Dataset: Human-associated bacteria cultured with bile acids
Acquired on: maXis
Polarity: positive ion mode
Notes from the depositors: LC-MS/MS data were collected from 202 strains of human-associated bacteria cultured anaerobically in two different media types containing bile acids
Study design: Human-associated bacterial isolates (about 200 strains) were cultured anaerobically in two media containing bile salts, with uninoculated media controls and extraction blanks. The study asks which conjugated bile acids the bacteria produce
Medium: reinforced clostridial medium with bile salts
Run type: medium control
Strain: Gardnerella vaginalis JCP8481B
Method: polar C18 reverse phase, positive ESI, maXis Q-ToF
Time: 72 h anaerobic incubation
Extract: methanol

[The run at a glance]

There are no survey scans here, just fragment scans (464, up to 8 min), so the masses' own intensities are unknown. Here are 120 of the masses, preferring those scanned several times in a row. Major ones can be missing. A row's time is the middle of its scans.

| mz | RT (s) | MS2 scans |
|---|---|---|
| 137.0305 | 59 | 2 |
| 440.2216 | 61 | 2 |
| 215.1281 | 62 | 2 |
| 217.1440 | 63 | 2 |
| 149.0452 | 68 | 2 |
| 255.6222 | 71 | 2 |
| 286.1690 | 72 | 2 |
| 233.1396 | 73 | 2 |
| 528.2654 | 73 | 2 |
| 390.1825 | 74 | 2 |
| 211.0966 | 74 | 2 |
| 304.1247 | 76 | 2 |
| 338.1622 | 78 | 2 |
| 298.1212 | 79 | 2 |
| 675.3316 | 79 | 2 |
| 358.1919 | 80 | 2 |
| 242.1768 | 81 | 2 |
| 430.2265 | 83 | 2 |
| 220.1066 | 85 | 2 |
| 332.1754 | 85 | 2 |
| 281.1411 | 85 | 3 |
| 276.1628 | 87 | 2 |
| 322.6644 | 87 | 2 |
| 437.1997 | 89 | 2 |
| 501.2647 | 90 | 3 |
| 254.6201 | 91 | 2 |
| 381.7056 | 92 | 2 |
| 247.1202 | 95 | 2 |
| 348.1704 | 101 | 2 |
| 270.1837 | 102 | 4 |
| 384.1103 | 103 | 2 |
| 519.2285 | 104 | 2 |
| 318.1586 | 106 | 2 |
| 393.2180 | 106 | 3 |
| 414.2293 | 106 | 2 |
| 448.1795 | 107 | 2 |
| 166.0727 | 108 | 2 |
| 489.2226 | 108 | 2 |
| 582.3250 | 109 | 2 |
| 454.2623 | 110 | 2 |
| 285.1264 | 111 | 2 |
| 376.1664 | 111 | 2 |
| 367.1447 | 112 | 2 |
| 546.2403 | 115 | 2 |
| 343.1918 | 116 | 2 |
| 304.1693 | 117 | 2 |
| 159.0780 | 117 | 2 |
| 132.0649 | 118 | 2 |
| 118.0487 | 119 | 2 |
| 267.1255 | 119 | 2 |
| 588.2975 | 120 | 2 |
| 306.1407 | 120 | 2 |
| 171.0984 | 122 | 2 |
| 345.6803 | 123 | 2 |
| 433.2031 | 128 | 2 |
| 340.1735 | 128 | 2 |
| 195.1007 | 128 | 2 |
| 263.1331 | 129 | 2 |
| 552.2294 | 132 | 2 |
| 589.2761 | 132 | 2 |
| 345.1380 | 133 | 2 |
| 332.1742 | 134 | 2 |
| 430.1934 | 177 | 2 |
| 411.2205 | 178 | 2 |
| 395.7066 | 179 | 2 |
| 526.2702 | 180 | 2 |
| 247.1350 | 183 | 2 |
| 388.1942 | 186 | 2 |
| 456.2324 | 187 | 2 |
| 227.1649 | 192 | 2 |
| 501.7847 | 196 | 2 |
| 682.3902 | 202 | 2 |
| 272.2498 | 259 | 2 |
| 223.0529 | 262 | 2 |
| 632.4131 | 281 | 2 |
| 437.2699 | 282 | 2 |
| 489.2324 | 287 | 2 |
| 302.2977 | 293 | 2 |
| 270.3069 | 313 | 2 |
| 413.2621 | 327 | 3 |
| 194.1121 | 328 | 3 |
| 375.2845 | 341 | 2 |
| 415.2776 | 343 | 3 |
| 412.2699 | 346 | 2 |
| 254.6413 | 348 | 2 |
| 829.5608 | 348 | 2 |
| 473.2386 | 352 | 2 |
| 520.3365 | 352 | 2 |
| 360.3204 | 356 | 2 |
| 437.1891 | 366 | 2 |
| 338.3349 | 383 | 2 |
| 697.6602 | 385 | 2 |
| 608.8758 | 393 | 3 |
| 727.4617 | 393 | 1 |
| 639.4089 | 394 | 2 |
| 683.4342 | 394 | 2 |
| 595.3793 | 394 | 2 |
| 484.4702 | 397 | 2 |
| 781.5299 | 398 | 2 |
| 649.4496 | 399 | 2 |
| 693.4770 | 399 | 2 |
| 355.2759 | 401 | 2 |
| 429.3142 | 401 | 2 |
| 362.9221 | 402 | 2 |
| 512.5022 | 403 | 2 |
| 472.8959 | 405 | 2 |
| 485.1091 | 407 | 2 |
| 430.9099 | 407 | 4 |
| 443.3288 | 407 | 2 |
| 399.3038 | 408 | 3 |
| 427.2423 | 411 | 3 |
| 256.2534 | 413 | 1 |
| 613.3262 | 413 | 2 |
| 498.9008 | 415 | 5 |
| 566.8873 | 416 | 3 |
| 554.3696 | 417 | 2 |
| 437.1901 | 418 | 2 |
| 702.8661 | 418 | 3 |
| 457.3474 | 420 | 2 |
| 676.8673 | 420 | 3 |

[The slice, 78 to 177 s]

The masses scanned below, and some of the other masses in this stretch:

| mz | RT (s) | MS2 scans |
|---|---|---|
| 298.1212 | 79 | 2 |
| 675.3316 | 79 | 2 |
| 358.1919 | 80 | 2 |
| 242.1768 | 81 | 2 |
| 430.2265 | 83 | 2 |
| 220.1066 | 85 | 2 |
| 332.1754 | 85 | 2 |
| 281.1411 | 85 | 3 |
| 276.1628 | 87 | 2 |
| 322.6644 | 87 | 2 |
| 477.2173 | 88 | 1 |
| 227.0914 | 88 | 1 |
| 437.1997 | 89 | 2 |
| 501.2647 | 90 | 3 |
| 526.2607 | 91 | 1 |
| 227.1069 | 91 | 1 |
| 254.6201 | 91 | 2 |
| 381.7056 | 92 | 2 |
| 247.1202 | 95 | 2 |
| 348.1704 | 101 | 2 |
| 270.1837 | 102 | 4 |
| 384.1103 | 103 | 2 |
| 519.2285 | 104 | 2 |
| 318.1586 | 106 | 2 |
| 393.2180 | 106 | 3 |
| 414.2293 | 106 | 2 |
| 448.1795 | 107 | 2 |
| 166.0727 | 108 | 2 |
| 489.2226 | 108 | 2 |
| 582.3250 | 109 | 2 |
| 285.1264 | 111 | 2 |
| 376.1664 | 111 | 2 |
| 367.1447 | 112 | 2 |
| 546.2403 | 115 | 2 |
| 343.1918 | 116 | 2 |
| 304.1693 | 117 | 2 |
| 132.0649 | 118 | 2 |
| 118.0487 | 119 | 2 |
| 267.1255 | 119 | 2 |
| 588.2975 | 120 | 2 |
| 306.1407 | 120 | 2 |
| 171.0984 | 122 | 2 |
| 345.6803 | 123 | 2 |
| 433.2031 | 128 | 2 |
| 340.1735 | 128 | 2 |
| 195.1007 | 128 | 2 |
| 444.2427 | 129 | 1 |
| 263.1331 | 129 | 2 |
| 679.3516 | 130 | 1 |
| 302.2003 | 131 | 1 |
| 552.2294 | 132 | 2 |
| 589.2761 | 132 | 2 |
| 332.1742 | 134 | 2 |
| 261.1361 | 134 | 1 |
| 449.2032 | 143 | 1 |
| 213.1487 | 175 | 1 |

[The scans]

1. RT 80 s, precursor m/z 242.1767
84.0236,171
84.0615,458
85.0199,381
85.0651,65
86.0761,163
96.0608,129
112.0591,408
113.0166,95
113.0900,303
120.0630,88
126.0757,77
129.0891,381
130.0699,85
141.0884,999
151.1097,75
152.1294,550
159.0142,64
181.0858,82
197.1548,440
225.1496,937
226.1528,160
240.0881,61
Ion formula probably C13H24NO3+. Much of the strong signal is not assigned to this ion.

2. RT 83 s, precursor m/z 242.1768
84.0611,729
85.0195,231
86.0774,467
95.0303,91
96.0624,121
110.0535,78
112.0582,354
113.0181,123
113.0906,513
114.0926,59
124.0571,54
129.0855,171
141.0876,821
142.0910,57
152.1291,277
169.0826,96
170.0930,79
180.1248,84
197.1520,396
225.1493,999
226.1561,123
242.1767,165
Ion formula probably C13H24NO3+. Much of the strong signal is not assigned to this ion.

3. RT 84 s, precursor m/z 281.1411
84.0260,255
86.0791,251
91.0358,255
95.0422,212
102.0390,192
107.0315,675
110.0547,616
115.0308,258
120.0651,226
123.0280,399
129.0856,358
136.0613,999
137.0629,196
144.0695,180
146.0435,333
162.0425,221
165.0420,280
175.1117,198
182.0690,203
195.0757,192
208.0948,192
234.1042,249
Unassigned.

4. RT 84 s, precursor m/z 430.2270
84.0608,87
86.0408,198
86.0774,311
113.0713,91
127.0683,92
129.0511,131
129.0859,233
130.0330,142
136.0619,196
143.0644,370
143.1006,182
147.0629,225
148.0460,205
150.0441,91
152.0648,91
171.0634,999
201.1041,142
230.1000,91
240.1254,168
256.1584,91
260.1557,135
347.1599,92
Small ions: 113.0713 C5H9N2O+.

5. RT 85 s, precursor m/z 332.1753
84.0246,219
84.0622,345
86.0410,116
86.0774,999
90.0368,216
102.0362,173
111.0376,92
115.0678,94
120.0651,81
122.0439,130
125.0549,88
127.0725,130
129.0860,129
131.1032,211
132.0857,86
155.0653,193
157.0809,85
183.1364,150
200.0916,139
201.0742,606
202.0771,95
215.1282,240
Small ions: 120.0651 C4H10NO3+.

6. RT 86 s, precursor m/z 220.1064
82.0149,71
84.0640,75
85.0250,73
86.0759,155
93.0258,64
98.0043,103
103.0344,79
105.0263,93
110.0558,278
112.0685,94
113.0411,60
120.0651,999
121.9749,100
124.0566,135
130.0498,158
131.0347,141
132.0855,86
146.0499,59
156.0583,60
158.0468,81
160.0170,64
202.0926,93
Not annotated.

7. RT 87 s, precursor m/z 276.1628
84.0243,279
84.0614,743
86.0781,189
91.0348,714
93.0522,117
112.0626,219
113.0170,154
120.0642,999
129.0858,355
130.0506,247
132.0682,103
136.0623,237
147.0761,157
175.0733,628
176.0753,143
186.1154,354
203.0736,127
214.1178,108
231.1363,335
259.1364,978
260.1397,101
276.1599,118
Mass differences fit NH3 to 259.1364. Small ions: 130.0506 C5H8NO3+.

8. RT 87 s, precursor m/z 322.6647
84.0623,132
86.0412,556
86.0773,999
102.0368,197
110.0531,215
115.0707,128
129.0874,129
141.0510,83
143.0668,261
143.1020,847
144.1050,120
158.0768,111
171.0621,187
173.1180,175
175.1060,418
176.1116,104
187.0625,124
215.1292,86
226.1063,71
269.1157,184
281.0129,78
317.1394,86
Unknown.

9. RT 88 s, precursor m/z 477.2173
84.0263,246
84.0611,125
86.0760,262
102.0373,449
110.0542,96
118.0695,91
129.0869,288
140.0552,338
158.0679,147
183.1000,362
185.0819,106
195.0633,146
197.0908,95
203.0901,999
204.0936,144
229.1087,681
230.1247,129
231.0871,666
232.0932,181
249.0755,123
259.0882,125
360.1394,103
C19H33N4O10+; most likely C19H32N4O10 as [M+H]+. No structure assigned. This scan alone may not settle the call. (p = 0.82).
Assigned peaks:
- 360.1394 = C14H22N3O8+
- 259.0882 = C5H15N4O8+
- 229.1087 = C12H13N4O+
- 195.0633 = C8H9N3O3+•
- 183.1000 = C8H13N3O2+•
- 140.0552 = C3H10NO5+

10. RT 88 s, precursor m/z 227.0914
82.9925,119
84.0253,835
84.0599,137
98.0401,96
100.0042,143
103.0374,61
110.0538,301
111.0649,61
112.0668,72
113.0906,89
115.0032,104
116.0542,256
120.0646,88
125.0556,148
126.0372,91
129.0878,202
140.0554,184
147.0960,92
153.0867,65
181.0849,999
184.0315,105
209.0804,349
Ion formula probably C11H15O5+. This spectrum alone may not be enough to confirm it. Much of the strong signal is not assigned to this ion.

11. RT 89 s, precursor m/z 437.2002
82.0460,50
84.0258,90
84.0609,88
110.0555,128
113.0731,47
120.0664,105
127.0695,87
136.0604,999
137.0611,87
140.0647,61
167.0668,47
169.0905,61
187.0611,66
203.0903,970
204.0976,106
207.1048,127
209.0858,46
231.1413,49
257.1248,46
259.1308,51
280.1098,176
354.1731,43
Ion formula probably C20H29N4O7+. This scan alone may not settle the call. (p = 0.68).
Assigned peaks:
- 280.1098 = C18H16O3+•
- 257.1248 = C10H17N4O4+
- 207.1048 = C15H13N+•
- 204.0976 = C7H14N3O4+
- 167.0668 = C4H11N2O5+
- 136.0604 = C4H10NO4+
- 120.0664 = C4H10NO3+

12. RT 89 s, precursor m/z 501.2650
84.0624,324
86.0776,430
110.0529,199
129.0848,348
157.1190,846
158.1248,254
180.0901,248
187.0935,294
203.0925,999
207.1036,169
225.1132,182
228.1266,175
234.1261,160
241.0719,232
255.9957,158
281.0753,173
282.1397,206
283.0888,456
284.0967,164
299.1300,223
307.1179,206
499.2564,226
Ion formula probably C21H37N6O8+. This scan alone may not settle the call. (p = 0.73).
Ranked candidates for C21H36N6O8 [M+H]+:
- 10% CC(C)CC(NC(=O)C(C)N)C(=O)NC(CC(N)=O)C(=O)NC(CO)C(=O)N1CCCC1C(=O)O
- 6% CCC(C)C(N)C(=O)NC(C)C(=O)NCC(=O)NCC(=O)N1CCCC1C(=O)NC(CO)C(=O)O
- 84% other
Assigned peaks:
- 307.1179 = C16H19O6+
- 299.1300 = C7H19N6O7+
- 283.0888 = C7H15N4O8+
- 282.1397 = C8H20N5O6+
- 234.1261 = C14H18O3+•
- 228.1266 = C14H16N2O+•
- 207.1036 = C15H13N+•
- 180.0901 = C9H12N2O2+•

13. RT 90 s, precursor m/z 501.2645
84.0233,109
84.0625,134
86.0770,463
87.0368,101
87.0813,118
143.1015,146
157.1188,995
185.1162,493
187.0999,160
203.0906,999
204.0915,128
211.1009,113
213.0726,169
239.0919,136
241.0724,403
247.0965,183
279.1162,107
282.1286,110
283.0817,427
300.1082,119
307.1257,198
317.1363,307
Ion formula probably C21H37N6O8+. This scan alone may not settle the call. (p = 0.71).
Assigned peaks:
- 307.1257 = C10H19N4O7+
- 300.1082 = C13H18NO7+
- 283.0817 = C13H15O7+
- 282.1286 = C9H20N3O7+
- 241.0724 = C12H9N4O2+
- 203.0906 = C9H15O5+
- 187.0999 = C12H13NO+•

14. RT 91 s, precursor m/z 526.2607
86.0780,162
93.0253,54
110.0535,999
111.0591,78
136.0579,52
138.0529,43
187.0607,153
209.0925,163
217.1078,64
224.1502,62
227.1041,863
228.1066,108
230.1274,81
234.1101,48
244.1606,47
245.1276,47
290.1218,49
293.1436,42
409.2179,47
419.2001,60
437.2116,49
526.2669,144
Ion formula probably C22H36N7O8+. This scan alone may not settle the call.

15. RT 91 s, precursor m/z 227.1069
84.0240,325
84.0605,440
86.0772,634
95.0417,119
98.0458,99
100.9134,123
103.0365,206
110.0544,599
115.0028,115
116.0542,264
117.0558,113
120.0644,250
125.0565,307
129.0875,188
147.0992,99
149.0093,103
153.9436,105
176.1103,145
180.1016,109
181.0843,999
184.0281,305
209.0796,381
Unassigned.

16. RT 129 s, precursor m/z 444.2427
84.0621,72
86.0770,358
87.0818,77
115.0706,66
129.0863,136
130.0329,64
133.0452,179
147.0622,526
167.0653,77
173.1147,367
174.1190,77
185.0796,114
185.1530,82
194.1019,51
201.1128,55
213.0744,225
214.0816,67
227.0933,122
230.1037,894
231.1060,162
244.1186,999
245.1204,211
Ion formula probably C19H34N5O7+. This scan alone may not settle the call. (p = 0.71).
Assigned peaks:
- 230.1037 = C11H12N5O+
- 227.0933 = C12H11N4O+
- 214.0816 = C8H12N3O4+
- 213.0744 = C8H11N3O4+•
- 194.1019 = C7H16NO5+
- 185.1530 = C11H21O2+
- 185.0796 = C7H11N3O3+•
- 167.0653 = C4H11N2O5+

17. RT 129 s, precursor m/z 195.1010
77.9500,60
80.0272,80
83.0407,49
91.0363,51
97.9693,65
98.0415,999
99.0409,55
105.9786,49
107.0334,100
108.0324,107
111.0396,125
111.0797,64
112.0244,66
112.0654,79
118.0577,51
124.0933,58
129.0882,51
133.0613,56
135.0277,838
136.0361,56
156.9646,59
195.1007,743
Ion formula probably C11H15O3+. This scan alone may not settle the call. Much of the strong signal is not assigned to this ion.

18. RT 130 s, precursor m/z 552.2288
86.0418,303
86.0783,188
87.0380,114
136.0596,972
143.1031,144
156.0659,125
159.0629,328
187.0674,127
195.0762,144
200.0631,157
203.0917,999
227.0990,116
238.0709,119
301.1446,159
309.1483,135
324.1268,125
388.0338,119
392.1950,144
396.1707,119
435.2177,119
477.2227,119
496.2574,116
C24H34N5O10+; most likely C24H33N5O10 as [M+H]+. No structure assigned. (p = 0.86). Likely class: Polypeptides. This scan alone may not settle the call.
Ranked candidates for C24H33N5O10 [M+H]+:
- 44% CC(NC(=O)C(N)CC(=O)O)C(=O)NC(Cc1ccc(O)cc1)C(=O)N1CCCC1C(=O)NC(CO)C(=O)O
- 56% other
Assigned peaks:
- 396.1707 = C13H26N5O9+
- 309.1483 = C20H21O3+
- 227.0990 = C5H15N4O6+
- 195.0762 = C9H11N2O3+
- 156.0659 = C7H10NO3+
- 136.0596 = C4H10NO4+

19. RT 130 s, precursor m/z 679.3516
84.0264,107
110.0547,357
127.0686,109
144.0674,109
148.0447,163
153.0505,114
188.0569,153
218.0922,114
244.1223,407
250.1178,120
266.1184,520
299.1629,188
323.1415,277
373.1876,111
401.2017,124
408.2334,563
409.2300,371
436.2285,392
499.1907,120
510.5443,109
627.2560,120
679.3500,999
Ion formula probably C29H47N10O9+. This scan alone may not settle the call. (p = 0.78).
Ranked candidates for C29H46N10O9 [M+H]+:
- 28% CC(C)CC(NC(=O)CNC(=O)C(CCC(N)=O)NC(=O)C(N)Cc1cnc[nH]1)C(=O)N1CCCC1C(=O)NC(CCC(N)=O)C(=O)O
- 5% CC(NC(=O)C(NC(=O)C(Cc1cnc[nH]1)NC(=O)C(N)CCC(N)=O)C(C)C)C(=O)N1CCCC1C(=O)NC(CCC(N)=O)C(=O)O (in silico)
- 67% other
Assigned peaks:
- 679.3500 = C29H47N10O9+ precursor
- 499.1907 = C18H27N8O9+
- 266.1184 = C17H16NO2+
- 250.1178 = C12H16N3O3+
- 218.0922 = C11H12N3O2+
- 188.0569 = C8H6N5O+
- 153.0505 = C3H9N2O5+
- 144.0674 = C9H8N2+•

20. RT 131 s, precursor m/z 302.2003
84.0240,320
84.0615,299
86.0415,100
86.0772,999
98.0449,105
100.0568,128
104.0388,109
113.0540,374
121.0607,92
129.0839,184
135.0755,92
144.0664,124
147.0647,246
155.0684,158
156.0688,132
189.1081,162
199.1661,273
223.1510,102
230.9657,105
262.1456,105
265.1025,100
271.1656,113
Not annotated.

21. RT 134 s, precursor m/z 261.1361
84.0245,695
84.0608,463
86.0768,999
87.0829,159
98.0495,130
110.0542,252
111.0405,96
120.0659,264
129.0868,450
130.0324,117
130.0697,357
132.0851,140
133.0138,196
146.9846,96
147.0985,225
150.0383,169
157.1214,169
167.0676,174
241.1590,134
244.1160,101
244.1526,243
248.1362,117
No confident match or formula.

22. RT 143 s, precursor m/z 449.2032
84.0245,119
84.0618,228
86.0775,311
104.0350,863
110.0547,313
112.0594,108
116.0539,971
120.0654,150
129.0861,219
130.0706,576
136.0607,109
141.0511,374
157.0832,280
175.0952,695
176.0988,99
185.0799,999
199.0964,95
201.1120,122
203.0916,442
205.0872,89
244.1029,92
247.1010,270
Small ions: 120.0654 C4H10NO3+, 104.0350 C3H6NO3+.

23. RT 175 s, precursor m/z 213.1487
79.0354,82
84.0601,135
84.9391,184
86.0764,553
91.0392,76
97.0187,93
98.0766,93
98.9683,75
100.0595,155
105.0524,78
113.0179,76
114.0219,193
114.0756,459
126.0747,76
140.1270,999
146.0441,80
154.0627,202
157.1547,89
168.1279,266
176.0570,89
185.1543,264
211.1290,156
Mass differences fit CO to 185.1543, CH3NO to 168.1279. Small ions: 91.0392 C3H7O3+.

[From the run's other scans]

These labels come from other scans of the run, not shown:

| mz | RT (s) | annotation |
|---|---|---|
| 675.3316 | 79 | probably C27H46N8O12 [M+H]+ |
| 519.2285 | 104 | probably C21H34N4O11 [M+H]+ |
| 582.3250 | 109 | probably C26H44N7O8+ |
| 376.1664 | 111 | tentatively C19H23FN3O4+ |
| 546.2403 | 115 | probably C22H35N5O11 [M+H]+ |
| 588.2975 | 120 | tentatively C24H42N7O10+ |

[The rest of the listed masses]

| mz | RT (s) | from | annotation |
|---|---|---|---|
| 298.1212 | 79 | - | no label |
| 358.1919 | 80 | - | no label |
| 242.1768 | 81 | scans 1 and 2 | tentatively C13H24NO3+ (the spectrum may be mixed) |
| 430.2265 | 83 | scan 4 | no label |
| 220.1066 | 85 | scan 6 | no label |
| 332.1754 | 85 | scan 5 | no label |
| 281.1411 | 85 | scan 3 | no label |
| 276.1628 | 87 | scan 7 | no label |
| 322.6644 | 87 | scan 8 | no label |
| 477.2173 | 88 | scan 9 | probably C19H32N4O10 [M+H]+ |
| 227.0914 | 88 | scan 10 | tentatively C11H15O5+ (the spectrum may be mixed) |
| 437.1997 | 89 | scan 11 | tentatively C20H29N4O7+ |
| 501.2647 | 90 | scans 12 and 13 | tentatively C21H37N6O8+ |
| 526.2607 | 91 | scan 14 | tentatively C22H36N7O8+ |
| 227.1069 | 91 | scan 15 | no label |
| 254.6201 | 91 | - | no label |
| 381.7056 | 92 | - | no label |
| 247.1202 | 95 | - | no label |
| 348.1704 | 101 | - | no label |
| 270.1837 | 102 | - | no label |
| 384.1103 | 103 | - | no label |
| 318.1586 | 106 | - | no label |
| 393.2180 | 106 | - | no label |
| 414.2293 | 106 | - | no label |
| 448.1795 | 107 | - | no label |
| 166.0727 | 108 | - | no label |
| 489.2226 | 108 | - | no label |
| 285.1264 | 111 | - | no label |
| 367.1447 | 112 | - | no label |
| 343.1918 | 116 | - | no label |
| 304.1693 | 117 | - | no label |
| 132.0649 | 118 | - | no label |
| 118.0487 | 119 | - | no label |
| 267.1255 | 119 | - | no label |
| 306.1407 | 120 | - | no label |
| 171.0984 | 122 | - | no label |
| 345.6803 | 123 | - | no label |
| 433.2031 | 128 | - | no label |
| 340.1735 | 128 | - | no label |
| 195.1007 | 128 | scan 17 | tentatively C11H15O3+ (the spectrum may be mixed) |
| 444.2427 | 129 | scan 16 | tentatively C19H34N5O7+ |
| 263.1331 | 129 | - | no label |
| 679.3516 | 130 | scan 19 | tentatively C29H47N10O9+ |
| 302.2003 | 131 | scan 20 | no label |
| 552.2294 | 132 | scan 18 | probably C24H33N5O10 [M+H]+ |
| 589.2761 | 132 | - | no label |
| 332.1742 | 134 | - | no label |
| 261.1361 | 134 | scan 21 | no label |
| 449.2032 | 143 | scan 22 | no label |
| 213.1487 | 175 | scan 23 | no label |